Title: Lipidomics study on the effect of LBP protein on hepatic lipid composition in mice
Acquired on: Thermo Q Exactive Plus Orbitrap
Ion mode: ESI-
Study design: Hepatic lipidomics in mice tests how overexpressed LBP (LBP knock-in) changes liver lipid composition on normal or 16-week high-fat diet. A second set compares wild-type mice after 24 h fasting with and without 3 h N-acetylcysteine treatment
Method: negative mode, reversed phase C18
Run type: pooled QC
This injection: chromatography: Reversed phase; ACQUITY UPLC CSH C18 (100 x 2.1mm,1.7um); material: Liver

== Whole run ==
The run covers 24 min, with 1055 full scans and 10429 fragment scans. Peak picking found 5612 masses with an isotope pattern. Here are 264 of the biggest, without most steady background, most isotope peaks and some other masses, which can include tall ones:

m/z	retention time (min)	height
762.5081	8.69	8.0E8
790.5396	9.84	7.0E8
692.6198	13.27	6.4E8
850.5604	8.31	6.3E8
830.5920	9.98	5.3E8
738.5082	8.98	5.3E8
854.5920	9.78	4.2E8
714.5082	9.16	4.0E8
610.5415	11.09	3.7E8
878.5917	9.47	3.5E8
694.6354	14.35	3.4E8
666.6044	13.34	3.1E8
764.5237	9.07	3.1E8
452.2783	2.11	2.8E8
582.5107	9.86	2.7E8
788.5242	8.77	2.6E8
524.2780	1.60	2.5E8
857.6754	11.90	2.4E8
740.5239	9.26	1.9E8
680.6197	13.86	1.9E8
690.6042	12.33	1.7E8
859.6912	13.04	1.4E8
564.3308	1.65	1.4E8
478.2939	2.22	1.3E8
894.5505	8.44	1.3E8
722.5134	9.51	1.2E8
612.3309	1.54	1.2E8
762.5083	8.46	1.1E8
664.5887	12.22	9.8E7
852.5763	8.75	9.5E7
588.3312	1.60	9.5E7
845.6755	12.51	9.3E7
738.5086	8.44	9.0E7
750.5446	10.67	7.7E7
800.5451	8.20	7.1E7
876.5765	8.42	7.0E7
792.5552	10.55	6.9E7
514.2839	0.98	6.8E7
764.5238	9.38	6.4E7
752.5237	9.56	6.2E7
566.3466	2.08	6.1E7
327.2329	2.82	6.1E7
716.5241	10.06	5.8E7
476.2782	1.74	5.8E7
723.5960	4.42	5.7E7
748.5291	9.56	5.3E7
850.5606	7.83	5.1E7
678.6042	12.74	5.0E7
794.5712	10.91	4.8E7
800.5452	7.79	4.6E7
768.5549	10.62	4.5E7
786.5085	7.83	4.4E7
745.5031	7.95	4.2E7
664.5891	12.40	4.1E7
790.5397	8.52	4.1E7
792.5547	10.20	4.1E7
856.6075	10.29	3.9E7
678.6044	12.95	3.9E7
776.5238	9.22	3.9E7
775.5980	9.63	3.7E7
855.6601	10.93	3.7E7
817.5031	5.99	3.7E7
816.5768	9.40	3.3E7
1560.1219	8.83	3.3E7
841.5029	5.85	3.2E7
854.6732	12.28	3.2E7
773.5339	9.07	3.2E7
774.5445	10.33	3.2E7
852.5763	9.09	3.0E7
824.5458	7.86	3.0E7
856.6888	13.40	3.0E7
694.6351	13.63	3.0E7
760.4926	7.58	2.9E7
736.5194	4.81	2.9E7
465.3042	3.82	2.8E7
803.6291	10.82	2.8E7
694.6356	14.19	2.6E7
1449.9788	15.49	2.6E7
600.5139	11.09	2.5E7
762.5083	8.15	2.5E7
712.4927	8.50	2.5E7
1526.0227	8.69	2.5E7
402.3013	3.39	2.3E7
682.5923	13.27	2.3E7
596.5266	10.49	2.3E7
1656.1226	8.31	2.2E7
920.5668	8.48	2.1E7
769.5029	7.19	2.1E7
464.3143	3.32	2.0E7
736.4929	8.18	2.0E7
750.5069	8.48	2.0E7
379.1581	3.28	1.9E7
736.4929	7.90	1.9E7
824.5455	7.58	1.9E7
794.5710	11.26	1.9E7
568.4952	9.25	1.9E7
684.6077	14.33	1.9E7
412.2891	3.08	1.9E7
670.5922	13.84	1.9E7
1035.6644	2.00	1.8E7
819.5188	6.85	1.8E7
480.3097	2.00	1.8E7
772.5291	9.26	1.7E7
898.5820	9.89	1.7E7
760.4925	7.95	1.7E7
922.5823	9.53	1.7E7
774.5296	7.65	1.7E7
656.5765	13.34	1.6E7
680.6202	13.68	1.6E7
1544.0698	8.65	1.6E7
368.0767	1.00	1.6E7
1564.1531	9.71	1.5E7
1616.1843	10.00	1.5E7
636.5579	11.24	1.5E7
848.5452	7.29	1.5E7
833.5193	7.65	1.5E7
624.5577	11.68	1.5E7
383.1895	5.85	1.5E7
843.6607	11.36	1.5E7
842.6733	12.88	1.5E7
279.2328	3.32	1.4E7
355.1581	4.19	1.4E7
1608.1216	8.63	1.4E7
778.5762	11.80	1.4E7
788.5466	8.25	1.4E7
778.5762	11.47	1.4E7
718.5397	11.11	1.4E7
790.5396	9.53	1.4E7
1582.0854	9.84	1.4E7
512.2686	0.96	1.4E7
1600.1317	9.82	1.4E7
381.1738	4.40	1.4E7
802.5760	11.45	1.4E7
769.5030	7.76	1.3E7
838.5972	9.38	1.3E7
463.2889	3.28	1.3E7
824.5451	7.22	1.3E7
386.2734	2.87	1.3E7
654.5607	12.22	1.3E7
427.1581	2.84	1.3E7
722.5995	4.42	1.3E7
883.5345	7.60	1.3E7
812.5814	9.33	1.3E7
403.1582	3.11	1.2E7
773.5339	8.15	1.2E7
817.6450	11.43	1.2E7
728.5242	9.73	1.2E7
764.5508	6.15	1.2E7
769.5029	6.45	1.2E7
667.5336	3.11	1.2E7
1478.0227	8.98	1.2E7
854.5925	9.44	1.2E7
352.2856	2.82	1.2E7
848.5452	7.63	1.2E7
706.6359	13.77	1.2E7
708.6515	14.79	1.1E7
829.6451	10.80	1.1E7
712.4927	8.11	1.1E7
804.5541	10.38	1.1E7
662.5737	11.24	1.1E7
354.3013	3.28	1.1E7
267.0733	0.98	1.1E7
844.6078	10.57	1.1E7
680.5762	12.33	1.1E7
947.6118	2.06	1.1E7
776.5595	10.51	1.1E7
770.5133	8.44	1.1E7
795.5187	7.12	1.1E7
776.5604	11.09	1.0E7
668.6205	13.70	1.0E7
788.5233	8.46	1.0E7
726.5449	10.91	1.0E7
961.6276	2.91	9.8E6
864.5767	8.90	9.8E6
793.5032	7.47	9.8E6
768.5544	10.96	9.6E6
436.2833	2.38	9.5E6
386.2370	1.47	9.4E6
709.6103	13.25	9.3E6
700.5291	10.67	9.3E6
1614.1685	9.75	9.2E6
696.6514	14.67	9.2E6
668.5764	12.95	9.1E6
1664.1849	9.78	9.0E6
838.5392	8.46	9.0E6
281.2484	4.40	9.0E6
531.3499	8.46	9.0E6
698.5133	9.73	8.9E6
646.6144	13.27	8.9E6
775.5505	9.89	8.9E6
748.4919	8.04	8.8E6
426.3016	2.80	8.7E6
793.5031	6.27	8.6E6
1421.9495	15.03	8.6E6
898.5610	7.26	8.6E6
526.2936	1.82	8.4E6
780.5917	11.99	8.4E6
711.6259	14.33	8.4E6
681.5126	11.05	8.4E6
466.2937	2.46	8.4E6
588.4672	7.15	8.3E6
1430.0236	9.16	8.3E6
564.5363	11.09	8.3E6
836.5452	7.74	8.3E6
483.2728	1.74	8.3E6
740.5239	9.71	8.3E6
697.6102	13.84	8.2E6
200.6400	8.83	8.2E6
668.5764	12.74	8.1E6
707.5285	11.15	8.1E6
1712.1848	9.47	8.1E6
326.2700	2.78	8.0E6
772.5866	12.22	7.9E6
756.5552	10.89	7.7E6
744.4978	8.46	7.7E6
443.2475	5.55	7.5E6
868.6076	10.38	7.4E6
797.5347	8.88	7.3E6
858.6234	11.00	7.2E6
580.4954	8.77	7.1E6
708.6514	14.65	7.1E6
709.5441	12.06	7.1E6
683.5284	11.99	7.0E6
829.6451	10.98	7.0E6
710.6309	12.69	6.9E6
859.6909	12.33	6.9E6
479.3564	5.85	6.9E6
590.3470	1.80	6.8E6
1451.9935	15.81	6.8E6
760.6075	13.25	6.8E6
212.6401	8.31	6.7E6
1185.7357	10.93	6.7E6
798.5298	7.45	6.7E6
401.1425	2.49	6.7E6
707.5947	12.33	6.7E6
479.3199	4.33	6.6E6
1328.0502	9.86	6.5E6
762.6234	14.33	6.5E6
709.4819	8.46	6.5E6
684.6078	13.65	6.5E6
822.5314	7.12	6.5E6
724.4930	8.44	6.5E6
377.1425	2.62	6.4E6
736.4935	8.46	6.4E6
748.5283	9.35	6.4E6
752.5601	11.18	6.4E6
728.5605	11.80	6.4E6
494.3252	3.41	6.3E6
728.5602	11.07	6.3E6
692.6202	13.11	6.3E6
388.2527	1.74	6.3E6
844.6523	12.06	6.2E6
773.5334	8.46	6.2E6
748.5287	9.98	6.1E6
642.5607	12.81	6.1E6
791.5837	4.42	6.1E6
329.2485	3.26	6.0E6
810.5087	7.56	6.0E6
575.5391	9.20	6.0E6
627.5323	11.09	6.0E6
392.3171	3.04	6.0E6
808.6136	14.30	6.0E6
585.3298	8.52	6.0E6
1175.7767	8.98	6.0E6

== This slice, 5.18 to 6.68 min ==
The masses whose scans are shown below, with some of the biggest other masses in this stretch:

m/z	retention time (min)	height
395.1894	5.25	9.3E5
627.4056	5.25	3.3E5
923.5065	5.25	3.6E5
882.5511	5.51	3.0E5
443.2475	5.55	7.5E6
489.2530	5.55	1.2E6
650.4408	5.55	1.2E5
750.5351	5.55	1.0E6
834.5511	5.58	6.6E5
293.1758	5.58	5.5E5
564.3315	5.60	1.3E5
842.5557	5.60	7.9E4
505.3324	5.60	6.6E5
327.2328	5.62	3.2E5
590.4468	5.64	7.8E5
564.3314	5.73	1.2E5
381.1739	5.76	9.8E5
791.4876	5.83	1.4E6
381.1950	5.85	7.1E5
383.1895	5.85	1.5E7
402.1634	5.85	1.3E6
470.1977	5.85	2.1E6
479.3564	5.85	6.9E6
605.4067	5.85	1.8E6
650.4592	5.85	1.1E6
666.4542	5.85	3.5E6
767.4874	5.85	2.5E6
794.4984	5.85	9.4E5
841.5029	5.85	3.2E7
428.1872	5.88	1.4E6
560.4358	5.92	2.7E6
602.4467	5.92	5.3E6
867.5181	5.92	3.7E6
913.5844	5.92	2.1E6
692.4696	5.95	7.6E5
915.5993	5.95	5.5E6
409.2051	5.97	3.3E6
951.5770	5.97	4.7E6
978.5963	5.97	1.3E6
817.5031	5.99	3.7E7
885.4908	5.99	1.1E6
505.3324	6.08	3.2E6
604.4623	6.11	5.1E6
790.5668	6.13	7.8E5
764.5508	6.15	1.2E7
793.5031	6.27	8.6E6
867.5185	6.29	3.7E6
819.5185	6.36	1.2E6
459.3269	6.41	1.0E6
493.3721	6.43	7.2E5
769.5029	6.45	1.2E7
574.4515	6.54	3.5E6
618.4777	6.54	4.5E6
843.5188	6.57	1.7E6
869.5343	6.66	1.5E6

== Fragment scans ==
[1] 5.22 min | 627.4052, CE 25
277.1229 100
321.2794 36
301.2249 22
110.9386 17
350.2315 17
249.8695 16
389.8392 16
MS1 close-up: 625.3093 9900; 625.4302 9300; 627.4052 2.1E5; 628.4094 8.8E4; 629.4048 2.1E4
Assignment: Tentative formulas, best first: C33H59N2O7S- 0.67.

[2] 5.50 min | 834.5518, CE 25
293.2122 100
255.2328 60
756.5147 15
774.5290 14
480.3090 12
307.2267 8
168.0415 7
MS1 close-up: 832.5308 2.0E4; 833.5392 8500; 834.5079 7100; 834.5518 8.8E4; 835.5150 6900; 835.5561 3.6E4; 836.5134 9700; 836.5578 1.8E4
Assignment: Lipid PC 34:2;O2 (C42H80NO10P, [M+HCOO]-); chains and positions are not fixed.
Assigned peaks: 255.2328 C16H31O2- | 293.2122 C18H29O3- | 307.2267 C19H31O3- | 480.3090 C23H47NO7P- | 774.5290 C41H77NO10P- (loss of C2H4O2)

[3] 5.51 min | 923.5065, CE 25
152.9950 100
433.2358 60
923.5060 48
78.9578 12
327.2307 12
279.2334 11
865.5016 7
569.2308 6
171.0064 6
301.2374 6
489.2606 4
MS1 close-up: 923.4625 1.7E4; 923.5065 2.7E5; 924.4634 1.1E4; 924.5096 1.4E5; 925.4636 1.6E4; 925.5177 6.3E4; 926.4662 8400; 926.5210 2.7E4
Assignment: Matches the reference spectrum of *OCC(O)COP(=O)(O)OCC(O)COP(=O)(O)OCC(O)CO* with * = 2 chains, 36:4 in total: C45H82O15P2, ion [M-H]-.
Assigned peaks: 152.9950 C3H6O5P- | 171.0064 C3H8O6P- | 279.2334 C18H31O2- | 433.2358 C21H38O7P- | 489.2606 C24H42O8P- | 923.5060 C45H81O15P2- precursor

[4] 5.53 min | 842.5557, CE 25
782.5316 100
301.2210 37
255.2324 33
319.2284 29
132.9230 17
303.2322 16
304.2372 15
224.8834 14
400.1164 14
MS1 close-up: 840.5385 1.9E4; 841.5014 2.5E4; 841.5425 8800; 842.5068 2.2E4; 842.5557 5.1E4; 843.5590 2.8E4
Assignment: Lipid PC 36:4;O (C44H80NO9P, [M+HCOO]-); chains and positions are not fixed.
Assigned peaks: 255.2324 C16H31O2- | 303.2322 C20H31O2- | 319.2284 C20H31O3- | 400.1164 C17H23NO8P- | 782.5316 C43H77NO9P- (loss of C2H4O2)

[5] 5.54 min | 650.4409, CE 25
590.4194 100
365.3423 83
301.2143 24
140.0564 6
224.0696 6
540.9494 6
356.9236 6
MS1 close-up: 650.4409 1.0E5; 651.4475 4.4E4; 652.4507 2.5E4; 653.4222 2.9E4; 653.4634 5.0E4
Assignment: Fragments are those of a lysophosphatidylcholine. Mass fits LPC 24:1, C32H64NO7P, as [M+HCOO]-. Double-bond position and branching are not determined.
Assigned peaks: 140.0564 C3H10NO5- | 224.0696 C7H15NO5P- | 365.3423 C24H45O2- | 590.4194 C31H61NO7P- (loss of C2H4O2)

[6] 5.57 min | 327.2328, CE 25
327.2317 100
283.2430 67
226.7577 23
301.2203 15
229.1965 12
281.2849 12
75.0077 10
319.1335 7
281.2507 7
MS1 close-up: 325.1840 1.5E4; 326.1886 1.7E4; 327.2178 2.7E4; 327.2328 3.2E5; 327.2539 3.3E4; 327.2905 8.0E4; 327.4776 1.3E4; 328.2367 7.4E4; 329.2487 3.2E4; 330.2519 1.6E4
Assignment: Likely formula C22H32O2 ([M-H]-, ion C22H31O2-).
Assigned peaks: 229.1965 C17H25- (loss of C5H6O2) | 283.2430 C21H31- (loss of CO2) | 327.2317 C22H31O2- precursor

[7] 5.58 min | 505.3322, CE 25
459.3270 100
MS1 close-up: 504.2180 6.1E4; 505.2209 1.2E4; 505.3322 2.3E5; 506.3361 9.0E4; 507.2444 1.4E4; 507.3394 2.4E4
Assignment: The ion is C33H45O4-.
Assigned peaks: 459.3270 C32H43O2- (loss of CH2O2)

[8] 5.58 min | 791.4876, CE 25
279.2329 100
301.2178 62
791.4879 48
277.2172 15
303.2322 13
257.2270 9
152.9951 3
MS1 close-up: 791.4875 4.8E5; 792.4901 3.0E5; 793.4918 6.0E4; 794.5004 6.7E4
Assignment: phosphatidylglycerol (or its isomer BMP); PG 18:2_20:5; C44H73O10P; [M-H]-. Double-bond positions are not determined.
Assigned peaks: 257.2270 C19H29- | 277.2172 C18H29O2- | 279.2329 C18H31O2- | 301.2178 C20H29O2- | 303.2322 C20H31O2- | 791.4879 C44H72O10P- precursor

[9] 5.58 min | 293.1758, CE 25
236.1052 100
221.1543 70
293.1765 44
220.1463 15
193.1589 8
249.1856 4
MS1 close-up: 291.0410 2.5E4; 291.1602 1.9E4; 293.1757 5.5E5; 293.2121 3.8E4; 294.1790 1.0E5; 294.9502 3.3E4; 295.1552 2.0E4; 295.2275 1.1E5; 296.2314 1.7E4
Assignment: The ion is C17H25O4-.
Assigned peaks: 193.1589 C13H21O- (loss of C4H4O3) | 220.1463 C14H20O2-• | 221.1543 C14H21O2- (loss of C3H4O2) | 236.1052 C13H16O4-• | 293.1765 C17H25O4- precursor

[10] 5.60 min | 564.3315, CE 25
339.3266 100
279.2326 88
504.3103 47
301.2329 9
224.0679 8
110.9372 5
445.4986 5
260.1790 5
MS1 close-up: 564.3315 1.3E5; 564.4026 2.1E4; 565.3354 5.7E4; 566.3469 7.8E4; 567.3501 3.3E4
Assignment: Fragments are those of a lysophosphatidylcholine. Mass fits LPC 18:2, C26H50NO7P, as [M+HCOO]-.
Assigned peaks: 279.2326 C18H31O2- | 504.3103 C25H47NO7P- (loss of C2H4O2)

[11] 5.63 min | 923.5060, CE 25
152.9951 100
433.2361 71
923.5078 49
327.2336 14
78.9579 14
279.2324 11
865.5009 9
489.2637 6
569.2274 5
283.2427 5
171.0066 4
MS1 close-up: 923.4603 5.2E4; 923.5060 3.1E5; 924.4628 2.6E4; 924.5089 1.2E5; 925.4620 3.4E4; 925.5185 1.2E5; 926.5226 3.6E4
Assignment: Tentative: *OCC(O)COP(=O)(O)OCC(O)COP(=O)(O)OCC(O)CO* with * = 2 chains, 36:4 in total (C45H82O15P2, [M-H]-).
Assigned peaks: 152.9951 C3H6O5P- | 171.0066 C3H8O6P- | 279.2324 C18H31O2- | 433.2361 C21H38O7P- | 489.2637 C31H37O5- | 923.5078 C45H81O15P2- precursor

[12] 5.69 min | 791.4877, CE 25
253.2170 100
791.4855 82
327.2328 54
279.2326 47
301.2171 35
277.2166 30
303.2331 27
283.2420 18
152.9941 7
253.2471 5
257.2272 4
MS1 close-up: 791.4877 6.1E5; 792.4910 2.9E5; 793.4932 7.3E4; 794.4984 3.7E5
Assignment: Ion formula probably C44H72O10P-.
Assigned peaks: 253.2170 C16H29O2- | 257.2272 C19H29- | 277.2166 C18H29O2- | 279.2326 C18H31O2- | 283.2420 C21H31- | 301.2171 C20H29O2- | 303.2331 C20H31O2- | 327.2328 C22H31O2- | 791.4855 C44H72O10P- precursor

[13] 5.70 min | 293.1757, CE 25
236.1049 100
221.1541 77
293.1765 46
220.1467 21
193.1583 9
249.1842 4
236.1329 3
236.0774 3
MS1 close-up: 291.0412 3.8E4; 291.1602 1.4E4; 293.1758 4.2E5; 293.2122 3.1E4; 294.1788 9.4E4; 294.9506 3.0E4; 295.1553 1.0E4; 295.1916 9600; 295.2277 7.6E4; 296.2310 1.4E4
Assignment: Likely formula C17H26O4 ([M-H]-, ion C17H25O4-).
Assigned peaks: 220.1467 C14H20O2-• | 221.1541 C14H21O2- (loss of C3H4O2) | 236.1049 C13H16O4-• | 293.1765 C17H25O4- precursor
Possible structures for C17H26O4 [M-H]- (probability): 0.36 CC(C)(C)C1=CC(O)(CCC(=O)O)C=C(C(C)(C)C)C1=O | 0.04 CCOC(=O)C1=CC(O)(C(C)(C)C)C(=O)C(C(C)(C)C)=C1 | 0.04 (3,5-ditert-butyl-4-hydroxyphenyl) 3-hydroxypropanoate, CC(C)(C)c1cc(OC(=O)CCO)cc(C(C)(C)C)c1O | 0.56 other

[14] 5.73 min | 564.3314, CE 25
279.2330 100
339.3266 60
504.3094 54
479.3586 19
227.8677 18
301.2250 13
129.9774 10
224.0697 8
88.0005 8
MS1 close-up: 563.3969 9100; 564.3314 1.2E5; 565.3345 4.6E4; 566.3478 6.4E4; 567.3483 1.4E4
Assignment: Level 3: LPC 18:2 | C26H50NO7P | [M+HCOO]-.
Assigned peaks: 129.9774 C3NO5- | 224.0697 C7H15NO5P- | 279.2330 C18H31O2- | 504.3094 C25H47NO7P- (loss of C2H4O2)

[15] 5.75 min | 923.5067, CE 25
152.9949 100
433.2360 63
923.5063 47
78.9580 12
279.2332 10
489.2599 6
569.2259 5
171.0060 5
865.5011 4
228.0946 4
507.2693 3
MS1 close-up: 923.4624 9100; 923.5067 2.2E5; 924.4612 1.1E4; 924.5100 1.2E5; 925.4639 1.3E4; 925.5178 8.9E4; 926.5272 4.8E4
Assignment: *OCC(O)COP(=O)(O)OCC(O)COP(=O)(O)OCC(O)CO* with * = 2 chains, 36:4 in total, C45H82O15P2, [M-H]- (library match).
Assigned peaks: 78.9580 O3P- | 152.9949 C3H6O5P- | 171.0060 C3H8O6P- | 279.2332 C18H31O2- | 433.2360 C21H38O7P- | 507.2693 C38H35O- | 923.5063 C45H81O15P2- precursor

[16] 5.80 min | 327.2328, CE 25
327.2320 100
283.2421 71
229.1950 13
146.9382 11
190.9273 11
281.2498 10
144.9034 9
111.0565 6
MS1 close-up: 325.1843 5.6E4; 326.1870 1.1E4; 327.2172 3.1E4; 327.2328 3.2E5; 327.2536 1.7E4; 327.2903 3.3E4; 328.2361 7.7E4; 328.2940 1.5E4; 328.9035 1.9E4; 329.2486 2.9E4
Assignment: The ion is C22H31O2-. Class: Fatty Acyls. May be an in-source fragment.
Assigned peaks: 229.1950 C17H25- (loss of C5H6O2) | 283.2421 C21H31- (loss of CO2) | 327.2320 C22H31O2- precursor

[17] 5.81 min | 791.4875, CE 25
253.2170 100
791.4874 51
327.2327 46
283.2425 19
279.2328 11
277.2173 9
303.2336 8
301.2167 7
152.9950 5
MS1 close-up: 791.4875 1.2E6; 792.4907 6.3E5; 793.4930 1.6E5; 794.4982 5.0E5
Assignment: phosphatidylglycerol (or its isomer BMP); PG 16:1_22:6; C44H73O10P; [M-H]-.
Assigned peaks: 152.9950 C3H6O5P- | 253.2170 C16H29O2- | 277.2173 C18H29O2- | 279.2328 C18H31O2- | 283.2425 C21H31- | 301.2167 C20H29O2- | 303.2336 C20H31O2- | 327.2327 C22H31O2- | 791.4874 C44H72O10P- precursor

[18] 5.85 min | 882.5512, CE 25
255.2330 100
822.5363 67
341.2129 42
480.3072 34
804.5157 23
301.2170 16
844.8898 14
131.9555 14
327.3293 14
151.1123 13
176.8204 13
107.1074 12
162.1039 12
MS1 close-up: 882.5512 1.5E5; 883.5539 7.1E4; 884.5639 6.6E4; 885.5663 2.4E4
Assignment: The ion is C47H81NO12P-. Class: Glycerophospholipids.
Assigned peaks: 151.1123 C10H15O- | 162.1039 C11H14O-• | 255.2330 C16H31O2- | 301.2170 C20H29O2- | 341.2129 C22H29O3-

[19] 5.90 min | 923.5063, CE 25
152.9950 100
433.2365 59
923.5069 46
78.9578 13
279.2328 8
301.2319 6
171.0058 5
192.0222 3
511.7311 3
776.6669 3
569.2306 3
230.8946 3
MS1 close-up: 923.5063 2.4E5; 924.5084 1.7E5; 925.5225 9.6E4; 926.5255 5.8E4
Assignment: C45H82O15P2, [M-H]-: *OCC(O)COP(=O)(O)OCC(O)COP(=O)(O)OCC(O)CO* with * = 2 chains, 36:4 in total or an isomer (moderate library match).
Assigned peaks: 152.9950 C3H6O5P- | 171.0058 C3H8O6P- | 279.2328 C18H31O2- | 433.2365 C21H38O7P- | 923.5069 C45H81O15P2- precursor

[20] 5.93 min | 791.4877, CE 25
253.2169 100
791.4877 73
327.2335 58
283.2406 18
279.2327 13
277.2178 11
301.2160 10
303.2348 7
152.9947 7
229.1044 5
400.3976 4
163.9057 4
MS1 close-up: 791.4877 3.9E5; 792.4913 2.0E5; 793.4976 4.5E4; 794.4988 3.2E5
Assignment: [M-H]- of PG 16:1_22:6, C44H73O10P (rule-based lipid annotation).
Assigned peaks: 253.2169 C16H29O2- | 277.2178 C18H29O2- | 279.2327 C18H31O2- | 327.2335 C22H31O2- | 791.4877 C44H72O10P- precursor

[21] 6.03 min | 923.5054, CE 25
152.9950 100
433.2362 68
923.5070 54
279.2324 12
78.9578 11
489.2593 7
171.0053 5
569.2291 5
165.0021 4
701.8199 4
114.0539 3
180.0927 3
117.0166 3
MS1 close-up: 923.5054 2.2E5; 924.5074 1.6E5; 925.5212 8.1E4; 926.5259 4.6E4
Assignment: [M-H]- of C45H82O15P2: DLCL 36:4, CCCCCC=CC=CCCCCCCCCC(=O)OCC(O)COP(=O)(O)OCC(O)COP(=O)(O)OCC(O)COC(=O)CCCCCCCCC=CC=CCCCCC, or an isomer much like it. Class: Glycerophospholipids.
Assigned peaks: 152.9950 C3H6O5P- | 171.0053 C3H8O6P- | 279.2324 C18H31O2- | 433.2362 C21H38O7P- | 489.2593 C38H33- | 569.2291 C24H43O11P2- | 923.5070 C45H81O15P2- precursor
Possible structures for C45H82O15P2 [M-H]- (probability): 0.41 DLCL 36:4, CCCCCC=CC=CCCCCCCCCC(=O)OCC(O)COP(=O)(O)OCC(O)COP(=O)(O)OCC(O)COC(=O)CCCCCCCCC=CC=CCCCCC | 0.59 other

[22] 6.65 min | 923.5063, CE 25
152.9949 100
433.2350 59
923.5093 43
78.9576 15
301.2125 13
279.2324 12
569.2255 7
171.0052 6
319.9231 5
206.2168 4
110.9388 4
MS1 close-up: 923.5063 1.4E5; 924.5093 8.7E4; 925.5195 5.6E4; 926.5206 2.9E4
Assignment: Ion formula probably C45H81O15P2-. This spectrum alone may not be enough to confirm it.
Assigned peaks: 152.9949 C3H6O5P- | 279.2324 C18H31O2- | 433.2350 C21H38O7P- | 923.5093 C45H81O15P2- precursor

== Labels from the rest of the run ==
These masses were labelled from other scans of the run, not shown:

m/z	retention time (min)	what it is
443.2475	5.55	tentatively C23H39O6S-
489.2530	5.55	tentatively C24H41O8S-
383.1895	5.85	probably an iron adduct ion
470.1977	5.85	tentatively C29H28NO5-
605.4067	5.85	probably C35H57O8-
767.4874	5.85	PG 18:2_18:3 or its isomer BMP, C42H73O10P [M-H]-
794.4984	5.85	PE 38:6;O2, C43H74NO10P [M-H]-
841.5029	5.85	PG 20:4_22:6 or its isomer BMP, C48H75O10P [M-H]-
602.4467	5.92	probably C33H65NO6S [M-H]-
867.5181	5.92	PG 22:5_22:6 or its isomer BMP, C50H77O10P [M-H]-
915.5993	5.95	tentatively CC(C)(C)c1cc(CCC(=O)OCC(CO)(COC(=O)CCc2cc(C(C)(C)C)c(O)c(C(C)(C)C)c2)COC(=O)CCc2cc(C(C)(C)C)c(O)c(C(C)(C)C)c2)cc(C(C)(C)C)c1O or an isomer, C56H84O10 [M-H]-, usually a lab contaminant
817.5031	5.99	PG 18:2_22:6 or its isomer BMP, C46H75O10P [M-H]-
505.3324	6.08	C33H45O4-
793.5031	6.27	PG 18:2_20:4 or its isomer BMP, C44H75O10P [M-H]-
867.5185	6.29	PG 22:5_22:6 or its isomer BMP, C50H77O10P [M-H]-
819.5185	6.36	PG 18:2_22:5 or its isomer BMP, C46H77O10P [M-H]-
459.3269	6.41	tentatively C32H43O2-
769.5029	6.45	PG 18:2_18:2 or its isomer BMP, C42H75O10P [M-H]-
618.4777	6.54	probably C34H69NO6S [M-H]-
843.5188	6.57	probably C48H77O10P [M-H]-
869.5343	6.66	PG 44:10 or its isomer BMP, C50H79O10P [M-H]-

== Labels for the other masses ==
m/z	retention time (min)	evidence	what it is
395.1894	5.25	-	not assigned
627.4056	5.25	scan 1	not assigned
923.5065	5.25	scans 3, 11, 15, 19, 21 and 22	DLCL 36:4 or an isomer, C45H82O15P2 [M-H]-
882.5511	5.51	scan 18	C47H81NO12P-
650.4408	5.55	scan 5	LPC 24:1, C32H64NO7P [M+HCOO]-
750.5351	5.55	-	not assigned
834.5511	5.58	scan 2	PC 34:2;O2, C42H80NO10P [M+HCOO]-
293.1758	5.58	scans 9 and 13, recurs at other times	probably C17H26O4 [M-H]- (perhaps background, or a peak's tail)
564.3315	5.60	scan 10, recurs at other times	LPC 18:2, C26H50NO7P [M+HCOO]- (perhaps background, or a peak's tail)
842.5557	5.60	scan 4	PC 36:4;O, C44H80NO9P [M+HCOO]-
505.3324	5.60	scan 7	C33H45O4-
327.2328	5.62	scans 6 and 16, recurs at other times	probably C22H32O2 [M-H]- (perhaps background, or a peak's tail)
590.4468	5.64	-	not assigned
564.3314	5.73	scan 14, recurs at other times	LPC 18:2, C26H50NO7P [M+HCOO]- (perhaps background, or a peak's tail)
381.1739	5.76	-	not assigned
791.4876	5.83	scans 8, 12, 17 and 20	PG 18:2_20:5 or its isomer BMP, C44H73O10P [M-H]-
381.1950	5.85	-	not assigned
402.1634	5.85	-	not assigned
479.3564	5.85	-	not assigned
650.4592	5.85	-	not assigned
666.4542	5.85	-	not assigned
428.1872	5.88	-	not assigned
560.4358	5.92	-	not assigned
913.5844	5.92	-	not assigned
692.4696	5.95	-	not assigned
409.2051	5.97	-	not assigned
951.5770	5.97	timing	probably [M+Cl]- of the molecule that gives 915.5993 (C56H84O10), usually a lab contaminant
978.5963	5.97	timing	probably [M+NO3]- of the molecule that gives 915.5993 (C56H84O10), usually a lab contaminant
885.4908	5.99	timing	probably [M-H+HCOONa]- of the molecule that gives 817.5031 (PG 18:2_22:6 or its isomer BMP)
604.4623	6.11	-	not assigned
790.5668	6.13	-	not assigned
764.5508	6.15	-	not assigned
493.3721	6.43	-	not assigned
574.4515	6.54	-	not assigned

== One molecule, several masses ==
- At 5.95 min, 3 masses probably come from one molecule, tentatively CC(C)(C)c1cc(CCC(=O)OCC(CO)(COC(=O)CCc2cc(C(C)(C)C)c(O)c(C(C)(C)C)c2)COC(=O)CCc2cc(C(C)(C)C)c(O)c(C(C)(C)C)c2)cc(C(C)(C)C)c1O or an isomer (C56H84O10), usually a lab contaminant: 915.5993 [M-H]-, 951.5770 [M+Cl]- and 978.5963 [M+NO3]-.
- At 5.99 min, 2 masses probably come from one molecule, PG 18:2_22:6 or its isomer BMP (C46H75O10P): 817.5031 [M-H]- and 885.4908 [M-H+HCOONa]-.